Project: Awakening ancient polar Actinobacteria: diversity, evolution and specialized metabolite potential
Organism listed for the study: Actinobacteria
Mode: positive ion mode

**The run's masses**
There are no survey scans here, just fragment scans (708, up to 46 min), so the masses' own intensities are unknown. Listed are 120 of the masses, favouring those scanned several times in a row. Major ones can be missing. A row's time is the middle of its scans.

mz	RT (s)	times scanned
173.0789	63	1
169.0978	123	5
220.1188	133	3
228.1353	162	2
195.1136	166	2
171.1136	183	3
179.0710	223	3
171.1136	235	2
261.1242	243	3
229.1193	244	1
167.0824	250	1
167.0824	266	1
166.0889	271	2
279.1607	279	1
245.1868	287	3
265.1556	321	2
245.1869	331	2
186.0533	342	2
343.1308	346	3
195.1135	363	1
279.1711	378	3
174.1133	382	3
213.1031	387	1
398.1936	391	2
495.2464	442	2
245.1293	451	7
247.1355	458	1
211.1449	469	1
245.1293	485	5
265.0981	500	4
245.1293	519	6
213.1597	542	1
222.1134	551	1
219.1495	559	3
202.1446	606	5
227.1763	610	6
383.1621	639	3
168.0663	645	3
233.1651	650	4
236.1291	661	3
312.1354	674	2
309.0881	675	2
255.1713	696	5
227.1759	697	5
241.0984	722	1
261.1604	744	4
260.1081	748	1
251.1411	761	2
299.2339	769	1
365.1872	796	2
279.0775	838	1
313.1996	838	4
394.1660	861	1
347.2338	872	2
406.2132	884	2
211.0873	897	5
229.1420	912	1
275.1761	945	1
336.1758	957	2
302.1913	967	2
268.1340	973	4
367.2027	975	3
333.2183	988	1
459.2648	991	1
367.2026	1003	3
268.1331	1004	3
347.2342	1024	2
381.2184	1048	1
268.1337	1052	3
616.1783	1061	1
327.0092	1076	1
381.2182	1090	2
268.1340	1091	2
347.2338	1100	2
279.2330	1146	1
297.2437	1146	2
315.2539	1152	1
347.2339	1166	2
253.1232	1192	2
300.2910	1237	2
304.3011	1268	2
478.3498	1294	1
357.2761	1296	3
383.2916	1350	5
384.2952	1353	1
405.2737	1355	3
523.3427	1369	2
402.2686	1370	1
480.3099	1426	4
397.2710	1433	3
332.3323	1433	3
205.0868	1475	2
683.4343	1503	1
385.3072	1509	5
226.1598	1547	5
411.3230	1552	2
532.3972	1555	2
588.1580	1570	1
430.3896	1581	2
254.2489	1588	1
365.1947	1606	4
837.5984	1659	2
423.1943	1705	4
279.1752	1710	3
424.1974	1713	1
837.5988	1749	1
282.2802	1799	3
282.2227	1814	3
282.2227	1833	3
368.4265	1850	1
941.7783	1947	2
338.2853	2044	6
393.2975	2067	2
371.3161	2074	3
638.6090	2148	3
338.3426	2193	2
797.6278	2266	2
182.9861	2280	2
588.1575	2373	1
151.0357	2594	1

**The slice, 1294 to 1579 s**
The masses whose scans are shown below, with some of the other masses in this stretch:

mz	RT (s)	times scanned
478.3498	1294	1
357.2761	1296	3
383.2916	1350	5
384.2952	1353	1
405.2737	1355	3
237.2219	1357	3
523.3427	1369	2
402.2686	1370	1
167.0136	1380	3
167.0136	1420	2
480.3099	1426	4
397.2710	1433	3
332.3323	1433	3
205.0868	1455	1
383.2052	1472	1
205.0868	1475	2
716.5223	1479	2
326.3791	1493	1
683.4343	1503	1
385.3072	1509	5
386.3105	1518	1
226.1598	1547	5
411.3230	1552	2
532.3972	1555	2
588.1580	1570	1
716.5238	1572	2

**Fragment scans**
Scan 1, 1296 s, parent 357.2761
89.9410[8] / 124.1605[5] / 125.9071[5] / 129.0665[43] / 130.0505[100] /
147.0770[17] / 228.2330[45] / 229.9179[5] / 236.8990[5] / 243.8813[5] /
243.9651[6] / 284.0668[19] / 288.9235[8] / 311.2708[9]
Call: [M+H]+ of C19H36N2O4; a weak lead is Gln-C14:0, CCCCCCCCCCCCCC(=O)NC(CCC(N)=O)C(=O)O or something close to it.
Peak assignments: 311.2708: C18H35N2O2+ loss of CH2O2; 228.2330: C14H30NO+; 147.0770: C5H11N2O3+; 130.0505: C5H8NO3+; 129.0665: C5H9N2O2+

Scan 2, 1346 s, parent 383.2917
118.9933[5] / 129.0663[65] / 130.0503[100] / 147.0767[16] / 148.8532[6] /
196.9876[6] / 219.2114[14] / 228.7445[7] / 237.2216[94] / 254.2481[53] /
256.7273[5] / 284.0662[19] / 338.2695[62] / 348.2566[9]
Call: Likely the lipid FA 16:1 amide of glutamine (C21H38N2O4, [M+H]+).
Peak assignments: 338.2695: C20H36NO3+ loss of CH3NO; 254.2481: C16H32NO+; 237.2216: C16H29O+; 219.2114: C16H27+; 147.0767: C5H11N2O3+; 130.0503: C5H8NO3+; 129.0663: C5H9N2O2+

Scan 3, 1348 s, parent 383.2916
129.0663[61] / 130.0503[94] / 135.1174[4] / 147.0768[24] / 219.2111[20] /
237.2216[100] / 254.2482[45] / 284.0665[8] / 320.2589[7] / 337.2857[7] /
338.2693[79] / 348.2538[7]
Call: Likely the lipid FA 16:1 amide of glutamine (C21H38N2O4, [M+H]+).
Peak assignments: 348.2538: C21H34NO3+ loss of H2O + NH3; 338.2693: C20H36NO3+ loss of CH3NO; 337.2857: C20H37N2O2+ loss of CH2O2; 320.2589: C20H34NO2+ loss of CH5NO2; 254.2482: C16H32NO+; 237.2216: C16H29O+; 219.2111: C16H27+; 147.0768: C5H11N2O3+; 135.1174: C10H15+; 130.0503: C5H8NO3+; 129.0663: C5H9N2O2+

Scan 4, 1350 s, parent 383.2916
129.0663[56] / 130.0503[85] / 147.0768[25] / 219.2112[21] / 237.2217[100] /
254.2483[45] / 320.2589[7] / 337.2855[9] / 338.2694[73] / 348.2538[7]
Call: Likely the lipid FA 16:1 amide of glutamine (C21H38N2O4, [M+H]+).
Peak assignments: 348.2538: C21H34NO3+ loss of H2O + NH3; 338.2694: C20H36NO3+ loss of CH3NO; 337.2855: C20H37N2O2+ loss of CH2O2; 320.2589: C20H34NO2+ loss of CH5NO2; 254.2483: C16H32NO+; 237.2217: C16H29O+; 219.2112: C16H27+; 147.0768: C5H11N2O3+; 130.0503: C5H8NO3+; 129.0663: C5H9N2O2+

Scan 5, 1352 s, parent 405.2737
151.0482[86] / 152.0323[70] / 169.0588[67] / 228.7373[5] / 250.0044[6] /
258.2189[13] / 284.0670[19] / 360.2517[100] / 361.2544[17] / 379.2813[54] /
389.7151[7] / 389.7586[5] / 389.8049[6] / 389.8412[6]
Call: A weak lead: FA 16:1 amide of glutamine, C21H38N2O4, [M+Na]+.
Peak assignments: 360.2517: C20H35NNaO3+ loss of CH3NO; 258.2189: C16H29NNa+; 169.0588: C5H10N2NaO3+; 152.0323: C5H7NNaO3+; 151.0482: C5H8N2NaO2+

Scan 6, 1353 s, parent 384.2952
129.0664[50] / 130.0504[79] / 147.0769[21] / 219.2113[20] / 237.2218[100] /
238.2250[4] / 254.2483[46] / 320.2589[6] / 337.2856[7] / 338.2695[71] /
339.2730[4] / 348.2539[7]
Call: Likely the lipid FA 16:1 amide of glutamine (C21H38N2O4, [M+H]+). The selected precursor is its M+1 isotope peak.

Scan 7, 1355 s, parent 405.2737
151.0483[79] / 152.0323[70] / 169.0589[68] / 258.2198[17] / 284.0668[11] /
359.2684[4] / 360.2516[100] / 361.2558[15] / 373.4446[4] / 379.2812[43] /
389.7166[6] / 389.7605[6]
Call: A weak lead: FA 16:1 amide of glutamine, C21H38N2O4, [M+Na]+.
Peak assignments: 360.2516: C20H35NNaO3+ loss of CH3NO; 359.2684: C20H36N2NaO2+ loss of CH2O2; 258.2198: C16H29NNa+; 169.0589: C5H10N2NaO3+; 152.0323: C5H7NNaO3+; 151.0483: C5H8N2NaO2+

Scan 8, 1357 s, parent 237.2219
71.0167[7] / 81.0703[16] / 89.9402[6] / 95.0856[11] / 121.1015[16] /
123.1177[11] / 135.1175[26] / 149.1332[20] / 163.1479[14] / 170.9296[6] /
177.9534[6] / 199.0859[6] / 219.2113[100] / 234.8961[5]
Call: The ion is C16H29O+.
Peak assignments: 219.2113: C16H27+ loss of H2O; 163.1479: C12H19+ loss of C4H10O; 149.1332: C11H17+ loss of C5H12O; 135.1175: C10H15+; 123.1177: C9H15+; 121.1015: C9H13+; 95.0856: C7H11+; 81.0703: C6H9+

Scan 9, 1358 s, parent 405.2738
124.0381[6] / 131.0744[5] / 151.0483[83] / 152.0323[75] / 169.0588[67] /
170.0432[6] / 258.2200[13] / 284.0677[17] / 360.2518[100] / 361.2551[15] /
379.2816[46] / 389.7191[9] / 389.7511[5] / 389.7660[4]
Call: A weak lead: FA 16:1 amide of glutamine, C21H38N2O4, [M+Na]+.
Peak assignments: 360.2518: C20H35NNaO3+ loss of CH3NO; 258.2200: C16H29NNa+; 170.0432: C5H9NNaO4+; 169.0588: C5H10N2NaO3+; 152.0323: C5H7NNaO3+; 151.0483: C5H8N2NaO2+; 124.0381: C4H7NNaO2+

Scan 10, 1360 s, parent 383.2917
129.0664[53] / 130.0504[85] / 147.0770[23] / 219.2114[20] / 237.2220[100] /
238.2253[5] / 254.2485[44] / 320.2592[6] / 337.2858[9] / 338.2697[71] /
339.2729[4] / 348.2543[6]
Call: Likely the lipid FA 16:1 amide of glutamine (C21H38N2O4, [M+H]+).
Peak assignments: 348.2543: C21H34NO3+ loss of H2O + NH3; 338.2697: C20H36NO3+ loss of CH3NO; 337.2858: C20H37N2O2+ loss of CH2O2; 320.2592: C20H34NO2+ loss of CH5NO2; 254.2485: C16H32NO+; 237.2220: C16H29O+; 219.2114: C16H27+; 147.0770: C5H11N2O3+; 130.0504: C5H8NO3+; 129.0664: C5H9N2O2+

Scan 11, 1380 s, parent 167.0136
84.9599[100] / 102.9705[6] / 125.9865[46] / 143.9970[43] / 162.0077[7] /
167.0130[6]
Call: Reads as inorganic or metal-containing ion.

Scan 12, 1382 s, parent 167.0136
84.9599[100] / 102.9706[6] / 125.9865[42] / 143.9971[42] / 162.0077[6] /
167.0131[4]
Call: Reads as inorganic or metal-containing ion.

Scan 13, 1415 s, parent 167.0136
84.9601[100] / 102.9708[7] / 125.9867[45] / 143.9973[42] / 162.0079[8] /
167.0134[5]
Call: Reads as inorganic or metal-containing ion.

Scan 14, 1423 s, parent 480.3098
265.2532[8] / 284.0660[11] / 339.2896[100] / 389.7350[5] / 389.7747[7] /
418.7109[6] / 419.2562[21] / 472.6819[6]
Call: Lipid: LPE 18:1 (C23H46NO7P, [M+H]+).
Peak assignments: 419.2562: C21H40O6P+ loss of C2H7NO; 339.2896: C21H39O3+; 265.2532: C18H33O+

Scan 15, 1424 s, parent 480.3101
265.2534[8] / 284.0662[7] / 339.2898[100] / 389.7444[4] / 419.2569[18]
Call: Fragments are those of a lysophosphatidylethanolamine. Mass fits LPE 18:1, C23H46NO7P, as [M+H]+. Double-bond position and branching are not determined.
Peak assignments: 419.2569: C21H40O6P+ loss of C2H7NO; 339.2898: C21H39O3+; 265.2534: C18H33O+

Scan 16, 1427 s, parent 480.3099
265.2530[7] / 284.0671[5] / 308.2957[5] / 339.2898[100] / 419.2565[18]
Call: lysophosphatidylethanolamine; LPE 18:1; C23H46NO7P; [M+H]+.
Peak assignments: 419.2565: C21H40O6P+ loss of C2H7NO; 339.2898: C21H39O3+; 308.2957: C20H38NO+; 265.2530: C18H33O+

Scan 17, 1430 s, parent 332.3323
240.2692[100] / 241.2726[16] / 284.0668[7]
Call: Likely Benzyl-dimethyl-tetradecylammonium, CCCCCCCCCCCCCC[N+](C)(C)Cc1ccccc1 or a close isomer (C23H42N, [M]+). Class: Benzene and substituted derivatives. A better scan would help confirm this.
Peak assignments: 240.2692: C16H34N+ loss of C7H8

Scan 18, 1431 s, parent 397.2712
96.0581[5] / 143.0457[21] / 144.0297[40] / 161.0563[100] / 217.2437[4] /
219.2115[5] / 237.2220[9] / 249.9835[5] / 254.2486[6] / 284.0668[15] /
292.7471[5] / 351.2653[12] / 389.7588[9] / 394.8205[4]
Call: C21H37N2O5+; most likely C21H36N2O5 as [M+H]+. No structure assigned. Class: Carboxylic acids and derivatives.
Peak assignments: 351.2653: C20H35N2O3+ loss of CH2O2; 254.2486: C16H32NO+; 237.2220: C16H29O+; 219.2115: C16H27+; 161.0563: C5H9N2O4+; 144.0297: C5H6NO4+; 143.0457: C5H7N2O3+

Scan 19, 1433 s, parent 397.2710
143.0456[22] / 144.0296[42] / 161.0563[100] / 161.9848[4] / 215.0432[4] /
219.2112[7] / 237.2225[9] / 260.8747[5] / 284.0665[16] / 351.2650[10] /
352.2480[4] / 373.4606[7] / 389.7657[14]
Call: C21H37N2O5+; most likely C21H36N2O5 as [M+H]+. No structure assigned.
Peak assignments: 352.2480: C20H34NO4+ loss of CH3NO; 351.2650: C20H35N2O3+ loss of CH2O2; 237.2225: C16H29O+; 219.2112: C16H27+; 161.0563: C5H9N2O4+; 144.0296: C5H6NO4+; 143.0456: C5H7N2O3+

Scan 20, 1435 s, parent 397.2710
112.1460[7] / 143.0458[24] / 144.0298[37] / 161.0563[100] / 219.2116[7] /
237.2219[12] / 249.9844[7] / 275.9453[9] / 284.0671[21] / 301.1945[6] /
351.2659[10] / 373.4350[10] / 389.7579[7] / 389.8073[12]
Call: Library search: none. Formula: undetermined. Neutral losses: CH2O2 to 351.2659. Low-mass fragments fit 144.0298 C5H6NO4+, 143.0458 C5H7N2O3+.

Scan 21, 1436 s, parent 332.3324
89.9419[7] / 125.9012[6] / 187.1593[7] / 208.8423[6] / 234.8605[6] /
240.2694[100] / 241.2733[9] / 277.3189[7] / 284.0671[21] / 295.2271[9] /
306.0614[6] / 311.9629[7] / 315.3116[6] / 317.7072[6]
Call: Likely Benzyl-dimethyl-tetradecylammonium, CCCCCCCCCCCCCC[N+](C)(C)Cc1ccccc1 or a close isomer (C23H42N, [M]+). A better scan would help confirm this.
Peak assignments: 240.2694: C16H34N+ loss of C7H8

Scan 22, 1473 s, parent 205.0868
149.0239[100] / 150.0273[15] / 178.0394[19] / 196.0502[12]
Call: The ion is C12H13O3+. A better scan would help confirm this.
Peak assignments: 149.0239: C8H5O3+ loss of C4H8

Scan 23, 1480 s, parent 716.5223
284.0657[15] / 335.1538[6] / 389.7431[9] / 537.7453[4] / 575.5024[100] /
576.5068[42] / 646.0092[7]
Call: phosphatidylethanolamine; PE 34:2; C39H74NO8P; [M+H]+.
Peak assignments: 575.5024: C37H67O4+

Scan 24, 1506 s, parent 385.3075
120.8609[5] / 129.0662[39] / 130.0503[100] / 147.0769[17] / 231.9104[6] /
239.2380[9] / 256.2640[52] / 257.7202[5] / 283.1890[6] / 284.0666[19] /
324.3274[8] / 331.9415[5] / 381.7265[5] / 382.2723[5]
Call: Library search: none. Formula: undetermined. Neutral losses: C5H7NO3 to 256.2640. Low-mass fragments fit 147.0769 C5H11N2O3+, 130.0503 C5H8NO3+, 129.0662 C5H9N2O2+.

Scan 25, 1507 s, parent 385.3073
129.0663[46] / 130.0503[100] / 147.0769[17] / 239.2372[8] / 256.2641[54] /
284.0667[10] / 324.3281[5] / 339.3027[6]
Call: Likely Gln-C16:0, CCCCCCCCCCCCCCCC(=O)NC(CCC(N)=O)C(=O)O or a close isomer (C21H40N2O4, [M+H]+).
Possible structures for C21H40N2O4 [M+H]+ (probability): Gln-C16:0, CCCCCCCCCCCCCCCC(=O)NC(CCC(N)=O)C(=O)O 15%; none of these 85%
Peak assignments: 339.3027: C20H39N2O2+ loss of CH2O2; 256.2641: C16H34NO+; 239.2372: C16H31O+; 147.0769: C5H11N2O3+; 130.0503: C5H8NO3+; 129.0663: C5H9N2O2+

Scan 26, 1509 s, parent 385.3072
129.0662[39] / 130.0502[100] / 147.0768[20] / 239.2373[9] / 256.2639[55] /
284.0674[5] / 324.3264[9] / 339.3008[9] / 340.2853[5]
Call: [M+H]+ of C21H40N2O4; a weak lead is Gln-C16:0, CCCCCCCCCCCCCCCC(=O)NC(CCC(N)=O)C(=O)O or something close to it. A better scan would help confirm this.
Possible structures for C21H40N2O4 [M+H]+ (probability): Gln-C16:0, CCCCCCCCCCCCCCCC(=O)NC(CCC(N)=O)C(=O)O 12%; none of these 88%
Peak assignments: 340.2853: C20H38NO3+ loss of CH3NO; 339.3008: C20H39N2O2+ loss of CH2O2; 256.2639: C16H34NO+; 239.2373: C16H31O+; 147.0768: C5H11N2O3+; 130.0502: C5H8NO3+; 129.0662: C5H9N2O2+

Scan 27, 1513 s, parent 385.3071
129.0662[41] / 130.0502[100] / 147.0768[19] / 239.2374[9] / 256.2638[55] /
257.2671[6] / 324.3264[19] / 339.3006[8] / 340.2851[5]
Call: [M+H]+ of C21H40N2O4; a weak lead is Gln-C16:0, CCCCCCCCCCCCCCCC(=O)NC(CCC(N)=O)C(=O)O or something close to it. A better scan would help confirm this.
Possible structures for C21H40N2O4 [M+H]+ (probability): Gln-C16:0, CCCCCCCCCCCCCCCC(=O)NC(CCC(N)=O)C(=O)O 11%; none of these 89%
Peak assignments: 340.2851: C20H38NO3+ loss of CH3NO; 339.3006: C20H39N2O2+ loss of CH2O2; 256.2638: C16H34NO+; 239.2374: C16H31O+; 147.0768: C5H11N2O3+; 130.0502: C5H8NO3+; 129.0662: C5H9N2O2+

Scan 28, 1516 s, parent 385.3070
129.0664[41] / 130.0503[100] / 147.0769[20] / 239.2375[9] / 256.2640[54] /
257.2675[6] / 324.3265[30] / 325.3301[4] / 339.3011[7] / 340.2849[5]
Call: [M+H]+ of C21H40N2O4; a weak lead is Gln-C16:0, CCCCCCCCCCCCCCCC(=O)NC(CCC(N)=O)C(=O)O or something close to it. A better scan would help confirm this.
Possible structures for C21H40N2O4 [M+H]+ (probability): Gln-C16:0, CCCCCCCCCCCCCCCC(=O)NC(CCC(N)=O)C(=O)O 11%; none of these 89%
Peak assignments: 340.2849: C20H38NO3+ loss of CH3NO; 339.3011: C20H39N2O2+ loss of CH2O2; 256.2640: C16H34NO+; 239.2375: C16H31O+; 147.0769: C5H11N2O3+; 130.0503: C5H8NO3+; 129.0664: C5H9N2O2+

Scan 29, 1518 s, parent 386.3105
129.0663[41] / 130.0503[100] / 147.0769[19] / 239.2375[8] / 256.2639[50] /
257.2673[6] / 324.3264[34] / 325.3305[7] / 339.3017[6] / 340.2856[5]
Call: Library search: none. Formula: undetermined. Low-mass fragments fit 147.0769 C5H11N2O3+, 130.0503 C5H8NO3+, 129.0663 C5H9N2O2+.

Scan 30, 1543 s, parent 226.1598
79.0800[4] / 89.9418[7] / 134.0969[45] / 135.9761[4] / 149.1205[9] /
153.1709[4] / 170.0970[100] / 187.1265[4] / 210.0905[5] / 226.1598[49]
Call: The ion is C16H20N+. A better scan would help confirm this.
Peak assignments: 226.1598: precursor; 170.0970: C12H12N+ loss of C4H8; 134.0969: C9H12N+ loss of C7H8

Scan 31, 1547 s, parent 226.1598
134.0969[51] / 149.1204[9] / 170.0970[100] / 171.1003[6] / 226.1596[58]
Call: The ion is C16H20N+.
Peak assignments: 226.1596: precursor; 170.0970: C12H12N+ loss of C4H8; 134.0969: C9H12N+ loss of C7H8

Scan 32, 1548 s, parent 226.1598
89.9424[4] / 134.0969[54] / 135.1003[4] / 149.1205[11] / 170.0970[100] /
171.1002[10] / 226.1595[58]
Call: The ion is C16H20N+.
Peak assignments: 226.1595: precursor; 170.0970: C12H12N+ loss of C4H8; 149.1205: C10H15N+•; 134.0969: C9H12N+ loss of C7H8

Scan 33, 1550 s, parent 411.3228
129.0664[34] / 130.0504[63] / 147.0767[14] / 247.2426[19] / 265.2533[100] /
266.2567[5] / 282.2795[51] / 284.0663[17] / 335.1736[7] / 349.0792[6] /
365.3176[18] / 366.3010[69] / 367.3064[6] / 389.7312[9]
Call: C23H43N2O4+; most likely C23H42N2O4 as [M+H]+. No structure assigned.
Peak assignments: 366.3010: C22H40NO3+ loss of CH3NO; 365.3176: C22H41N2O2+ loss of CH2O2; 282.2795: C18H36NO+; 265.2533: C18H33O+; 247.2426: C18H31+; 147.0767: C5H11N2O3+; 130.0504: C5H8NO3+; 129.0664: C5H9N2O2+

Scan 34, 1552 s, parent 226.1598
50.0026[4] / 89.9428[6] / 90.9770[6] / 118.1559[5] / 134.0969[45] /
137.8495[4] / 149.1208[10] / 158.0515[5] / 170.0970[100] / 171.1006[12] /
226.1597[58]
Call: The ion is C16H20N+. Class: Benzene and substituted derivatives.
Peak assignments: 226.1597: precursor; 170.0970: C12H12N+ loss of C4H8; 149.1208: C10H15N+•; 134.0969: C9H12N+ loss of C7H8; 50.0026: C3N+

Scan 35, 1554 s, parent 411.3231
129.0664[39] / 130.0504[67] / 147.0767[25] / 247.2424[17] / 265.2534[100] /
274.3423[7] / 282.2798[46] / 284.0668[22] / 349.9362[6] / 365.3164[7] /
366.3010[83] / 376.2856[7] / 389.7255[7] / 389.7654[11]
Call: The ion is C23H43N2O4+.
Peak assignments: 376.2856: C23H38NO3+ loss of H2O + NH3; 366.3010: C22H40NO3+ loss of CH3NO; 365.3164: C22H41N2O2+ loss of CH2O2; 282.2798: C18H36NO+; 265.2534: C18H33O+; 247.2424: C18H31+; 147.0767: C5H11N2O3+; 130.0504: C5H8NO3+; 129.0664: C5H9N2O2+

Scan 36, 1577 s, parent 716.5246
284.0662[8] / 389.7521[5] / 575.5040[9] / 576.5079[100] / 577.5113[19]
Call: Tentative composition C39H75NO8P+.

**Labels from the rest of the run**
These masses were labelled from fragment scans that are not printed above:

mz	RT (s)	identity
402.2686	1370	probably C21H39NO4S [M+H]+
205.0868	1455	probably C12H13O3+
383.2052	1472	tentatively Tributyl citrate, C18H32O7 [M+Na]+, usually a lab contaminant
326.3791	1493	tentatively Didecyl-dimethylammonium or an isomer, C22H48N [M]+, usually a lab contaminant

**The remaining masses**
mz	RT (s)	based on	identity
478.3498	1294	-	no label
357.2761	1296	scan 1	tentatively Gln-C14:0 or an isomer, C19H36N2O4 [M+H]+
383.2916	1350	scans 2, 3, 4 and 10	likely FA 16:1 amide of glutamine, C21H38N2O4 [M+H]+
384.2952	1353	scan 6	perhaps an isotope peak of C21H39N2O4+
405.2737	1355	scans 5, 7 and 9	tentatively FA 16:1 amide of glutamine, C21H38N2O4 [M+Na]+
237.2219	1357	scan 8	C16H29O+
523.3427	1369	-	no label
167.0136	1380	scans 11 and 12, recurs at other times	probably an inorganic or metal-containing ion (perhaps background, or a peak's tail)
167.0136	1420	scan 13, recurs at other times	probably an inorganic or metal-containing ion (perhaps background, or a peak's tail)
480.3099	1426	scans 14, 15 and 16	LPE 18:1, C23H46NO7P [M+H]+
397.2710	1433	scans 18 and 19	probably C21H36N2O5 [M+H]+
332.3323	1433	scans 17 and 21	likely Benzyl-dimethyl-tetradecylammonium or an isomer, C23H42N [M]+, usually a lab contaminant
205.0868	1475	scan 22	probably C12H13O3+
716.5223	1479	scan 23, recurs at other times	PE 34:2, C39H74NO8P [M+H]+ (perhaps background, or a peak's tail)
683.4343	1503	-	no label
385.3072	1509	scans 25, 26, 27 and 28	likely Gln-C16:0 or an isomer, C21H40N2O4 [M+H]+
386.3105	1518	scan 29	no label
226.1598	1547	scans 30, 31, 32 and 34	probably C16H20N+
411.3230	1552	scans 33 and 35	probably C23H42N2O4 [M+H]+
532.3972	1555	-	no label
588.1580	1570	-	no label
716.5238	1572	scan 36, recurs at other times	tentatively C39H75NO8P+ (perhaps background, or a peak's tail)